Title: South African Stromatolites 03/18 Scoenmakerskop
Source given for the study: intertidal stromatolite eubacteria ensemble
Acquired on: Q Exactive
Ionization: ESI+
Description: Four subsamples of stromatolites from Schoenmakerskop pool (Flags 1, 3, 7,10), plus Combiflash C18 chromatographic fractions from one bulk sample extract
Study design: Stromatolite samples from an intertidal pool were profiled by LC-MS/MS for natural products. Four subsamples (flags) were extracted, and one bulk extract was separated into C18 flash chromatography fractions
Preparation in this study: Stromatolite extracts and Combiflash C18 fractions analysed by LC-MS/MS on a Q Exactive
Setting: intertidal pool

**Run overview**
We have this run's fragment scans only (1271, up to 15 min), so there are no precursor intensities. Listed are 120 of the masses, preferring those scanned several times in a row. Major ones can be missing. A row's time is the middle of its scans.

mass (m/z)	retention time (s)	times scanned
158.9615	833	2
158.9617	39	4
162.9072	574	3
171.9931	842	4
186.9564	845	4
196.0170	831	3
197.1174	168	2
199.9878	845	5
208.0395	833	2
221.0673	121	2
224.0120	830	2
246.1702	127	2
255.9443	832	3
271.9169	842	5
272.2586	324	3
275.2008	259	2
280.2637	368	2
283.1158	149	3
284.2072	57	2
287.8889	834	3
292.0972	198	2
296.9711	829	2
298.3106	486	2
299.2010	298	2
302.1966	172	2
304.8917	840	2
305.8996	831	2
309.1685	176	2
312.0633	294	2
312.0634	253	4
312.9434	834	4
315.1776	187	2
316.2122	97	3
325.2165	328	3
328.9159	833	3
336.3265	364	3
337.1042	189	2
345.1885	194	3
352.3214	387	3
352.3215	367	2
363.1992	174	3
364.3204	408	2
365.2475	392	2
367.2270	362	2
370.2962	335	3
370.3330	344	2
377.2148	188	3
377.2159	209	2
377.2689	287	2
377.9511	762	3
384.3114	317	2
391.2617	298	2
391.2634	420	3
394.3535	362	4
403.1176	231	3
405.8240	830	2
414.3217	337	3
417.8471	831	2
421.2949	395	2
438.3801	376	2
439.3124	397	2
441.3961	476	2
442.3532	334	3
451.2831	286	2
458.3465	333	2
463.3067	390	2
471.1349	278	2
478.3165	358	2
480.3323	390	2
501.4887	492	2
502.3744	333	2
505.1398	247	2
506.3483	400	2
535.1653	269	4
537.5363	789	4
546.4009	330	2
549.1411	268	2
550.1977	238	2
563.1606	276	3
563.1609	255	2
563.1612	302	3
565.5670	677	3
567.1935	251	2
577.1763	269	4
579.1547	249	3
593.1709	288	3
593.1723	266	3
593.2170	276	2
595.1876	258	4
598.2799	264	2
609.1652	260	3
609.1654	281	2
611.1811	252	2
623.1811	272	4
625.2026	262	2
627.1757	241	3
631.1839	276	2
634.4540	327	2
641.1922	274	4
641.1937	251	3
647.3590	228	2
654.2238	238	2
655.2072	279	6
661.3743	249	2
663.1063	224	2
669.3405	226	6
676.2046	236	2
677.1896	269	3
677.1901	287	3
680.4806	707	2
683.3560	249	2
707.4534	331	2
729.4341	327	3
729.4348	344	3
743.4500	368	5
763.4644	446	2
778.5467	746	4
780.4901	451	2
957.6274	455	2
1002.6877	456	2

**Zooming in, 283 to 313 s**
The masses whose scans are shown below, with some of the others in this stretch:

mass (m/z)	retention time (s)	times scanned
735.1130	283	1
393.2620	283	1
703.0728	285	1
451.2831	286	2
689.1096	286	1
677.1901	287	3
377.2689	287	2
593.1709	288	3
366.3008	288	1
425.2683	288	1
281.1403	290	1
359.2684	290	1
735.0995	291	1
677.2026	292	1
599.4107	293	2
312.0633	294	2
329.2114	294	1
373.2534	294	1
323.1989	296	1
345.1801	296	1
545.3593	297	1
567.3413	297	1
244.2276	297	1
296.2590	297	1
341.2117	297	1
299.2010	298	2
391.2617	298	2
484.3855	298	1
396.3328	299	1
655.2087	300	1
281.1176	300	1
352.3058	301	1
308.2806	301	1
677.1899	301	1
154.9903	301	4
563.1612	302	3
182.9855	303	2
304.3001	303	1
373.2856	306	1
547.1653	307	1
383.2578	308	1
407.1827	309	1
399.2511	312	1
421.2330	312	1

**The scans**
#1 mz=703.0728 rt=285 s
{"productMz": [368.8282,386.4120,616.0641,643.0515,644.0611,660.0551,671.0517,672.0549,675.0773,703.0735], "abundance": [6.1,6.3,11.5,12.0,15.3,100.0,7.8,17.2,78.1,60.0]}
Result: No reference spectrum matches. Formula: undetermined. Mass differences fit CO to 675.0773, C2H4O2 to 643.0515.

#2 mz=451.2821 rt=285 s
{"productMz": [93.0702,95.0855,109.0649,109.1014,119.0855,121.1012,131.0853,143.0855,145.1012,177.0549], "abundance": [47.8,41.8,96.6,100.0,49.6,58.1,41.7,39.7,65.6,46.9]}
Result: The ion is C29H39O4+.
Peak formulas, by exact mass:
177.0549: C10H9O3+
145.1012: C11H13+
143.0855: C11H11+
131.0853: C10H11+
121.1012: C9H13+
119.0855: C9H11+
109.1014: C8H13+
109.0649: C7H9O+
95.0855: C7H11+
93.0702: C7H9+

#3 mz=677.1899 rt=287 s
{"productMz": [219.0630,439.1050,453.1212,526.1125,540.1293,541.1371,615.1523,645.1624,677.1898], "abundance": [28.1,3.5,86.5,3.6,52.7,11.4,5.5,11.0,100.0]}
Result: Best ion formula, uncertain: C39H30N2NaO8+. Another ion of the same compound would help confirm this.
Peak formulas, by exact mass:
677.1898: C39H30N2NaO8+ precursor
645.1624: C38H26N2NaO7+
615.1523: C37H24N2NaO6+
541.1371: C31H22N2NaO6+
540.1293: C31H21N2NaO6+•
453.1212: C28H18N2NaO3+
439.1050: C27H16N2NaO3+
219.0630: C10H12NaO4+

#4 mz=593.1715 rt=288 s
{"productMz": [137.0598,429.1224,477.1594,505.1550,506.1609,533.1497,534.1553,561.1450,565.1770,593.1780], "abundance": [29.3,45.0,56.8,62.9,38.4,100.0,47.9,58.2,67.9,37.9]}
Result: Best ion formula, uncertain: C37H25N2O6+.
Peak formulas, by exact mass:
593.1780: C37H25N2O6+ precursor
565.1770: C36H25N2O5+
561.1450: C36H21N2O5+
533.1497: C35H21N2O4+
505.1550: C34H21N2O3+
477.1594: C33H21N2O2+
429.1224: C28H17N2O3+
137.0598: C8H9O2+

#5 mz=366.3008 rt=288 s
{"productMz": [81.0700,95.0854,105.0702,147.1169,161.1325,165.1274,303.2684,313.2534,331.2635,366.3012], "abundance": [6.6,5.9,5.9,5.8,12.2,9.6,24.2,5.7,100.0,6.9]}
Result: The ion is C22H40NO3+.
Peak formulas, by exact mass:
366.3012: C22H40NO3+ precursor
331.2635: C22H35O2+
313.2534: C22H33O+
303.2684: C21H35O+
165.1274: C11H17O+
161.1325: C12H17+
147.1169: C11H15+
105.0702: C8H9+
95.0854: C7H11+
81.0700: C6H9+

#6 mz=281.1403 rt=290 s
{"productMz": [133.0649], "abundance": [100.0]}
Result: C15H21O5+; most likely C15H20O5 as [M+H]+. No structure assigned. Class: Benzene and substituted derivatives.
Peak formulas, by exact mass:
133.0649: C9H9O+

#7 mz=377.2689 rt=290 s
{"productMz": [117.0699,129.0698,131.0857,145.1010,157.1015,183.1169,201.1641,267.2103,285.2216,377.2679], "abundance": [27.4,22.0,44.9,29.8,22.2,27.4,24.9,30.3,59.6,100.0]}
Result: The ion is C23H37O4+.
Peak formulas, by exact mass:
377.2679: C23H37O4+ precursor
285.2216: C20H29O+
267.2103: C20H27+
201.1641: C15H21+
183.1169: C14H15+
157.1015: C12H13+
145.1010: C11H13+
131.0857: C10H11+
129.0698: C10H9+
117.0699: C9H9+

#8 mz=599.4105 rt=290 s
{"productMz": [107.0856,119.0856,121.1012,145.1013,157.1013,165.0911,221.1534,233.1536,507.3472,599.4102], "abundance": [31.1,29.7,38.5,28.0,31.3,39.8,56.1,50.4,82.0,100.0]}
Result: The ion is C40H55O4+. Class: Prenol lipids.
Peak formulas, by exact mass:
599.4102: C40H55O4+ precursor
507.3472: C33H47O4+
233.1536: C15H21O2+
221.1534: C14H21O2+
165.0911: C10H13O2+
157.1013: C12H13+
145.1013: C11H13+
121.1012: C9H13+
119.0856: C9H11+
107.0856: C8H11+

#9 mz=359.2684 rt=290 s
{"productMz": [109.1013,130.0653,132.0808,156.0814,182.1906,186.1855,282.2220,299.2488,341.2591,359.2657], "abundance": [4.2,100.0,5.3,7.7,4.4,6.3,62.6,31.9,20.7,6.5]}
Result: C22H35N2O2+; most likely C22H34N2O2 as [M+H]+. No structure assigned. Class: Indoles and derivatives.
Peak formulas, by exact mass:
359.2657: C22H35N2O2+ precursor
341.2591: C22H33N2O+
299.2488: C20H31N2+
282.2220: C20H28N+
186.1855: C11H24NO+
182.1906: C12H24N+
156.0814: C11H10N+
132.0808: C9H10N+
130.0653: C9H8N+
109.1013: C8H13+
Ranked candidates for C22H34N2O2 [M+H]+:
CCCCCCCCCC(O)C(Cc1c[nH]c2ccccc12)NC(C)=O (in silico) (0.20)
none of these (0.80)

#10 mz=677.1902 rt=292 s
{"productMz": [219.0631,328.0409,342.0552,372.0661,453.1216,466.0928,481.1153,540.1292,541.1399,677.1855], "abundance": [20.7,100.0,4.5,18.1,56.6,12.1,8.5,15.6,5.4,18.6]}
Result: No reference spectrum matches. Ranked ion formulas (unconfirmed): C36H34KN2O9+ 0.20.

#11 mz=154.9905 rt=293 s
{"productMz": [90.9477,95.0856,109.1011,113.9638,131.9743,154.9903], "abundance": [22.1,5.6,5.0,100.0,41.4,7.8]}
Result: Probably not a sample metabolite as such: iron adduct ion, FeC4H7N2O+.

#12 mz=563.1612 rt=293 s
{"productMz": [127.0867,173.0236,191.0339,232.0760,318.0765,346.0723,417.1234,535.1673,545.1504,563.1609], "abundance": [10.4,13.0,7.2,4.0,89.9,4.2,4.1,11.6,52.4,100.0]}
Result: Best ion formula, uncertain: C36H23N2O5+.
Peak formulas, by exact mass:
563.1609: C36H23N2O5+ precursor
545.1504: C36H21N2O4+
535.1673: C35H23N2O4+
417.1234: C27H17N2O3+
346.0723: C20H12NO5+
318.0765: C19H12NO4+
232.0760: C16H10NO+
191.0339: C10H7O4+

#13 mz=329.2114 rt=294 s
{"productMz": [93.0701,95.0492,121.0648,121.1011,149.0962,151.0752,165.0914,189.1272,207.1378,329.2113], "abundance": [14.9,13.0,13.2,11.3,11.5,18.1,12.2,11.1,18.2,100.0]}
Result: The ion is C21H29O3+.
Peak formulas, by exact mass:
329.2113: C21H29O3+ precursor
207.1378: C13H19O2+
189.1272: C13H17O+
165.0914: C10H13O2+
151.0752: C9H11O2+
149.0962: C10H13O+
121.1011: C9H13+
121.0648: C8H9O+
95.0492: C6H7O+
93.0701: C7H9+

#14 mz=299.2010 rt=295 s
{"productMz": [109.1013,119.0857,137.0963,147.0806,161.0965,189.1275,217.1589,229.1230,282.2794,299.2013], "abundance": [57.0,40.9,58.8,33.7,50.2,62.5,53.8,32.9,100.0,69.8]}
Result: The ion is C20H27O2+.
Peak formulas, by exact mass:
299.2013: C20H27O2+ precursor
229.1230: C15H17O2+
217.1589: C15H21O+
189.1275: C13H17O+
161.0965: C11H13O+
147.0806: C10H11O+
137.0963: C9H13O+
119.0857: C9H11+
109.1013: C8H13+

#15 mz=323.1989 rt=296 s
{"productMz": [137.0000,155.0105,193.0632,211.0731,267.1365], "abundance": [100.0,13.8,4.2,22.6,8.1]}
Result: [M+H]+ of C15H31O5P, probably butyl 3-dibutoxyphosphorylpropanoate, CCCCOC(=O)CCP(=O)(OCCCC)OCCCC. Class: Organic phosphonic acids and derivatives.
Peak formulas, by exact mass:
267.1365: C11H24O5P+
211.0731: C7H16O5P+
193.0632: C7H14O4P+
155.0105: C3H8O5P+
137.0000: C3H6O4P+
Ranked candidates for C15H31O5P [M+H]+:
butyl 3-dibutoxyphosphorylpropanoate, CCCCOC(=O)CCP(=O)(OCCCC)OCCCC (0.73)
none of these (0.27)

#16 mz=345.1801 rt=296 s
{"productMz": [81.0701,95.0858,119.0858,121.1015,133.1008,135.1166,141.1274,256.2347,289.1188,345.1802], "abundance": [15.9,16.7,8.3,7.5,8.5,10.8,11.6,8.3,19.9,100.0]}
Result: Comes out with scan 15, and together they fit one molecule, C15H31O5P, as [M+H]+ there and [M+Na]+ here. Tentatively butyl 3-dibutoxyphosphorylpropanoate, CCCCOC(=O)CCP(=O)(OCCCC)OCCCC (C15H31O5P, [M+Na]+). Another ion of the same compound would help confirm this.
Peak formulas, by exact mass:
345.1802: C15H31NaO5P+ precursor
289.1188: C11H23NaO5P+
141.1274: C9H17O+
135.1166: C10H15+
133.1008: C10H13+
121.1015: C9H13+
119.0858: C9H11+
95.0858: C7H11+
81.0701: C6H9+

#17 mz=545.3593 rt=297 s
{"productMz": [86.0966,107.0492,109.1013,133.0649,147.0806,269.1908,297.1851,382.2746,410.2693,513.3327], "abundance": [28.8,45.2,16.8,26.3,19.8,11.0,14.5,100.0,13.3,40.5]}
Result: C31H49N2O6+; most likely C31H48N2O6 as [M+H]+. No structure assigned.
Peak formulas, by exact mass:
513.3327: C30H45N2O5+
410.2693: C26H36NO3+
382.2746: C25H36NO2+
297.1851: C20H25O2+
269.1908: C19H25O+
147.0806: C10H11O+
133.0649: C9H9O+
109.1013: C8H13+
107.0492: C7H7O+
86.0966: C5H12N+

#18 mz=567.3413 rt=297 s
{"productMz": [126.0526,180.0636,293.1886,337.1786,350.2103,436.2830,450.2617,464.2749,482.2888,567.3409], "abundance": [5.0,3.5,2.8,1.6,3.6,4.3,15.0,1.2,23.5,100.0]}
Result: Elutes with scan 17, and together they fit one molecule, C31H48N2O6, as [M+H]+ there and [M+Na]+ here. So this ion is probably C31H48N2NaO6+.
Peak formulas, by exact mass:
567.3409: C31H48N2NaO6+ precursor
450.2617: C26H37NNaO4+
436.2830: C26H39NNaO3+
350.2103: C21H29NNaO2+
337.1786: C20H26NaO3+
293.1886: C19H26NaO+
180.0636: C7H11NNaO3+
126.0526: C4H9NNaO2+

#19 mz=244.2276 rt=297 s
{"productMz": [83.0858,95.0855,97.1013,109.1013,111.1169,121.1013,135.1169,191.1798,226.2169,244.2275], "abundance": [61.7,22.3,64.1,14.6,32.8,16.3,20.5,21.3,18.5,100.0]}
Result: The ion is C14H30NO2+.
Peak formulas, by exact mass:
244.2275: C14H30NO2+ precursor
226.2169: C14H28NO+
191.1798: C14H23+
121.1013: C9H13+
111.1169: C8H15+
109.1013: C8H13+
97.1013: C7H13+
95.0855: C7H11+
83.0858: C6H11+

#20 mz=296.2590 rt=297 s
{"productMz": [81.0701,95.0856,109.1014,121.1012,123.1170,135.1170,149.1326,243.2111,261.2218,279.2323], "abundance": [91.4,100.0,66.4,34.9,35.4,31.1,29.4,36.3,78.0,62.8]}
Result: The ion is C18H34NO2+.
Peak formulas, by exact mass:
279.2323: C18H31O2+
261.2218: C18H29O+
243.2111: C18H27+
149.1326: C11H17+
135.1170: C10H15+
123.1170: C9H15+
121.1012: C9H13+
109.1014: C8H13+
95.0856: C7H11+
81.0701: C6H9+

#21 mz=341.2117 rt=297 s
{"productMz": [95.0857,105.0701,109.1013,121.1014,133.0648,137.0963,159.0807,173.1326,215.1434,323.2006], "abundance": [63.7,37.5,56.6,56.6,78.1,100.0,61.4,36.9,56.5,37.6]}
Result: The ion is C22H29O3+.
Peak formulas, by exact mass:
323.2006: C22H27O2+
215.1434: C15H19O+
173.1326: C13H17+
159.0807: C11H11O+
137.0963: C9H13O+
133.0648: C9H9O+
121.1014: C9H13+
109.1013: C8H13+
105.0701: C8H9+
95.0857: C7H11+

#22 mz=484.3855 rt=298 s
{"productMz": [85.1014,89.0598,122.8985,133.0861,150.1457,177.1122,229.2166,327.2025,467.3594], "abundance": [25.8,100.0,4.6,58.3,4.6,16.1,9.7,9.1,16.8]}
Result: C24H54NO8+; most likely C24H50O8 as [M+NH4]+. No structure assigned. Class: Organooxygen compounds.
Peak formulas, by exact mass:
467.3594: C24H51O8+
327.2025: C14H31O8+
229.2166: C14H29O2+
177.1122: C8H17O4+
133.0861: C6H13O3+
89.0598: C4H9O2+
85.1014: C6H13+
Ranked candidates for C24H50O8 [M+NH4]+:
CCCCCCCCCCOCCOCCOCCOCCOCCOCCOCCO (0.49)
CC(C)CCCCCCCOCCOCCOCCOCCOCCOCCOCCO (0.04)
none of these (0.47)

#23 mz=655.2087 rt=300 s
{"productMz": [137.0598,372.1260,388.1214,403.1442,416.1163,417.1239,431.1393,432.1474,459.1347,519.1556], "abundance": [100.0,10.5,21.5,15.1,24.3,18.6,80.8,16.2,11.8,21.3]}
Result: Best ion formula, uncertain: C39H31N2O8+.
Peak formulas, by exact mass:
519.1556: C31H23N2O6+
459.1347: C29H19N2O4+
432.1474: C28H20N2O3+•
431.1393: C28H19N2O3+
417.1239: C27H17N2O3+
416.1163: C27H16N2O3+•
403.1442: C27H19N2O2+
388.1214: C26H16N2O2+•
372.1260: C26H16N2O+•
137.0598: C8H9O2+

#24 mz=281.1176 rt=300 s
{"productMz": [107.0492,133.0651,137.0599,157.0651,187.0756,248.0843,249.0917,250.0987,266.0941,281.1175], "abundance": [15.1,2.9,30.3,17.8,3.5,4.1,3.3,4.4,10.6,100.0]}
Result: The ion is C18H17O3+.
Peak formulas, by exact mass:
281.1175: C18H17O3+ precursor
266.0941: C17H14O3+•
250.0987: C17H14O2+•
249.0917: C17H13O2+
248.0843: C17H12O2+•
187.0756: C12H11O2+
157.0651: C11H9O+
137.0599: C8H9O2+
133.0651: C9H9O+
107.0492: C7H7O+

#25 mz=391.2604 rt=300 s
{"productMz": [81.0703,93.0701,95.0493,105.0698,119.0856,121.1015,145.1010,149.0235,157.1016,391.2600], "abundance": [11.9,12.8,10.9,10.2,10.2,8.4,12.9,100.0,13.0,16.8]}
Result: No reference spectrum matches. Formula: undetermined. Small ions: 157.1016 C12H13+, 145.1010 C11H13+, 121.1015 C9H13+, 119.0856 C9H11+, 105.0698 C8H9+, 95.0493 C6H7O+, 93.0701 C7H9+, 81.0703 C6H9+.

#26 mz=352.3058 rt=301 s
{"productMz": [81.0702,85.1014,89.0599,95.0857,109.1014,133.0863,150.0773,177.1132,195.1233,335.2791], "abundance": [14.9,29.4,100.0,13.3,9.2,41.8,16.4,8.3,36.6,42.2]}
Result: C18H42NO5+; most likely C18H38O5 as [M+NH4]+. No structure assigned.
Peak formulas, by exact mass:
335.2791: C18H39O5+
195.1233: C8H19O5+
109.1014: C8H13+
95.0857: C7H11+
85.1014: C6H13+
81.0702: C6H9+
Ranked candidates for C18H38O5 [M+NH4]+:
2-[2-[2-(2-decoxyethoxy)ethoxy]ethoxy]ethanol, CCCCCCCCCCOCCOCCOCCOCCO (0.37)
2-[2-[2-[2-(8-methylnonoxy)ethoxy]ethoxy]ethoxy]ethanol, CC(C)CCCCCCCOCCOCCOCCOCCO (0.05)
none of these (0.58)

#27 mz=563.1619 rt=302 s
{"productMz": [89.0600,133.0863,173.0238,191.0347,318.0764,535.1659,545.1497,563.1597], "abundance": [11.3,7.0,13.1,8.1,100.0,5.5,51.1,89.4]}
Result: Best ion formula, uncertain: C36H23N2O5+.
Peak formulas, by exact mass:
563.1597: C36H23N2O5+ precursor
545.1497: C36H21N2O4+
535.1659: C35H23N2O4+
318.0764: C19H12NO4+
191.0347: C10H7O4+

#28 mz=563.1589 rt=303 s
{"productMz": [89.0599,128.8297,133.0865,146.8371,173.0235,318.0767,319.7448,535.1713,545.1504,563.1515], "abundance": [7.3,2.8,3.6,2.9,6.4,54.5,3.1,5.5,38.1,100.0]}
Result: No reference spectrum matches. Ranked ion formulas (unconfirmed): C27H31O11S+ 0.19. Small ions: 133.0865 C6H13O3+, 89.0599 C4H9O2+.

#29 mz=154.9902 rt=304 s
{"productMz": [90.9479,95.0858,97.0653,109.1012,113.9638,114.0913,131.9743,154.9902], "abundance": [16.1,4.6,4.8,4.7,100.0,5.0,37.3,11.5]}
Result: Probably not a sample metabolite as such: iron adduct ion, FeC4H7N2O+.

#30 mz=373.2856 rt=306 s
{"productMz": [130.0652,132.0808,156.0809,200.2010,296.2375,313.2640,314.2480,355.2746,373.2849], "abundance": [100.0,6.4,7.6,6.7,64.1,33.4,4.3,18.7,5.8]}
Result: C23H37N2O2+; most likely C23H36N2O2 as [M+H]+. No structure assigned. Class: Indoles and derivatives.
Peak formulas, by exact mass:
373.2849: C23H37N2O2+ precursor
355.2746: C23H35N2O+
314.2480: C21H32NO+
313.2640: C21H33N2+
296.2375: C21H30N+
200.2010: C12H26NO+
156.0809: C11H10N+
132.0808: C9H10N+
130.0652: C9H8N+
Ranked candidates for C23H36N2O2 [M+H]+:
CCCCCCCCCCC(O)C(Cc1c[nH]c2ccccc12)NC(C)=O (in silico) (0.20)
none of these (0.80)

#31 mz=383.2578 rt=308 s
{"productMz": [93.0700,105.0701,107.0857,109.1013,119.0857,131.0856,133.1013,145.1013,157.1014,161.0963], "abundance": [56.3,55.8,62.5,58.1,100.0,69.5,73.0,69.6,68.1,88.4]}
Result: The ion is C25H35O3+. Class: Prenol lipids.
Peak formulas, by exact mass:
161.0963: C11H13O+
157.1014: C12H13+
145.1013: C11H13+
133.1013: C10H13+
131.0856: C10H11+
119.0857: C9H11+
109.1013: C8H13+
107.0857: C8H11+
105.0701: C8H9+
93.0700: C7H9+

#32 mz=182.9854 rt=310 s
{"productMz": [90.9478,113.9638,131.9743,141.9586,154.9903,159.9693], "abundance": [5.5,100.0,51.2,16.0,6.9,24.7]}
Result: Likely inorganic or metal-containing ion.

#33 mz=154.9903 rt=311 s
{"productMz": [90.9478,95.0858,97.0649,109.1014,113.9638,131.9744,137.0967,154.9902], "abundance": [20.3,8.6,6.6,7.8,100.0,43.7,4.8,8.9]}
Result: Probably not a sample metabolite as such: iron adduct ion, FeC4H7N2O+.

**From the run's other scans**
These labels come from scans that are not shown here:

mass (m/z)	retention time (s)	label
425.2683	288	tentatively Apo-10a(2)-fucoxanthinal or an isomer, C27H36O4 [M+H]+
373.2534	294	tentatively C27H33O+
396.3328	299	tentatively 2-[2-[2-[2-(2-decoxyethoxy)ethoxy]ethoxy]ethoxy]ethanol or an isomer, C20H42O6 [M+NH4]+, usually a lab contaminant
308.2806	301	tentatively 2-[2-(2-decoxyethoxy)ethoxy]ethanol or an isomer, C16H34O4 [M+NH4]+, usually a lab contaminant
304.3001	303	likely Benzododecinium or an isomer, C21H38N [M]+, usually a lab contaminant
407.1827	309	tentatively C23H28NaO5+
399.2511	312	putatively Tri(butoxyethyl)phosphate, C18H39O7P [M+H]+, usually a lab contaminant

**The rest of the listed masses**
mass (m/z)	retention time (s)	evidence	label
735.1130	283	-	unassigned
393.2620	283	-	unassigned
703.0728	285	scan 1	unassigned
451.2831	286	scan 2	C29H39O4+
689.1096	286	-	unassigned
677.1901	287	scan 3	tentatively C39H30N2NaO8+
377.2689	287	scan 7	C23H37O4+
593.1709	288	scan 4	tentatively C37H25N2O6+
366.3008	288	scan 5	C22H40NO3+
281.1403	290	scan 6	probably C15H20O5 [M+H]+
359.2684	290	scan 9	probably C22H34N2O2 [M+H]+
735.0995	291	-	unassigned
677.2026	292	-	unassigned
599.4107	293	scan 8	C40H55O4+
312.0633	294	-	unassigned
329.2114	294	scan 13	C21H29O3+
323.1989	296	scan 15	likely butyl 3-dibutoxyphosphorylpropanoate, C15H31O5P [M+H]+, usually a lab contaminant
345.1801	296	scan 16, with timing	probably [M+Na]+ of the molecule that gives 323.1989 (likely butyl 3-dibutoxyphosphorylpropanoate), usually a lab contaminant
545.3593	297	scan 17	probably C31H48N2O6 [M+H]+
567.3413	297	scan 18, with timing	probably [M+Na]+ of the molecule that gives 545.3593 (C31H48N2O6)
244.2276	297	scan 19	C14H30NO2+
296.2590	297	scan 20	C18H34NO2+
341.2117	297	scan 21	C22H29O3+
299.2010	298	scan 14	C20H27O2+
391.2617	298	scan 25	unassigned
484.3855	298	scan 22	probably C24H50O8 [M+NH4]+
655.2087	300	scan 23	tentatively C39H31N2O8+
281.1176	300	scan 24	C18H17O3+
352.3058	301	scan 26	probably C18H38O5 [M+NH4]+
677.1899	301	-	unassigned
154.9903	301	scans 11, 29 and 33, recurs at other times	probably an iron adduct ion (perhaps background, or a peak's tail)
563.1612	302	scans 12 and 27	tentatively C36H23N2O5+
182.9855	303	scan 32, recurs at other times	probably an inorganic or metal-containing ion (perhaps background, or a peak's tail)
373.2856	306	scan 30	probably C23H36N2O2 [M+H]+
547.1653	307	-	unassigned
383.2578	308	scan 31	C25H35O3+
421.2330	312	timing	probably [M+Na]+ of the molecule that gives 399.2511 (putatively Tri(butoxyethyl)phosphate), usually a lab contaminant

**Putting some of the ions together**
- At 296 s, 2 masses probably come from one molecule, likely butyl 3-dibutoxyphosphorylpropanoate (C15H31O5P), usually a lab contaminant: 323.1989 [M+H]+ and 345.1801 [M+Na]+.
- At 297 s, 2 masses probably come from one molecule, C31H48N2O6: 545.3593 [M+H]+ and 567.3413 [M+Na]+.
- At 312 s, 2 masses probably come from one molecule, putatively Tri(butoxyethyl)phosphate (C18H39O7P), usually a lab contaminant: 399.2511 [M+H]+ and 421.2330 [M+Na]+.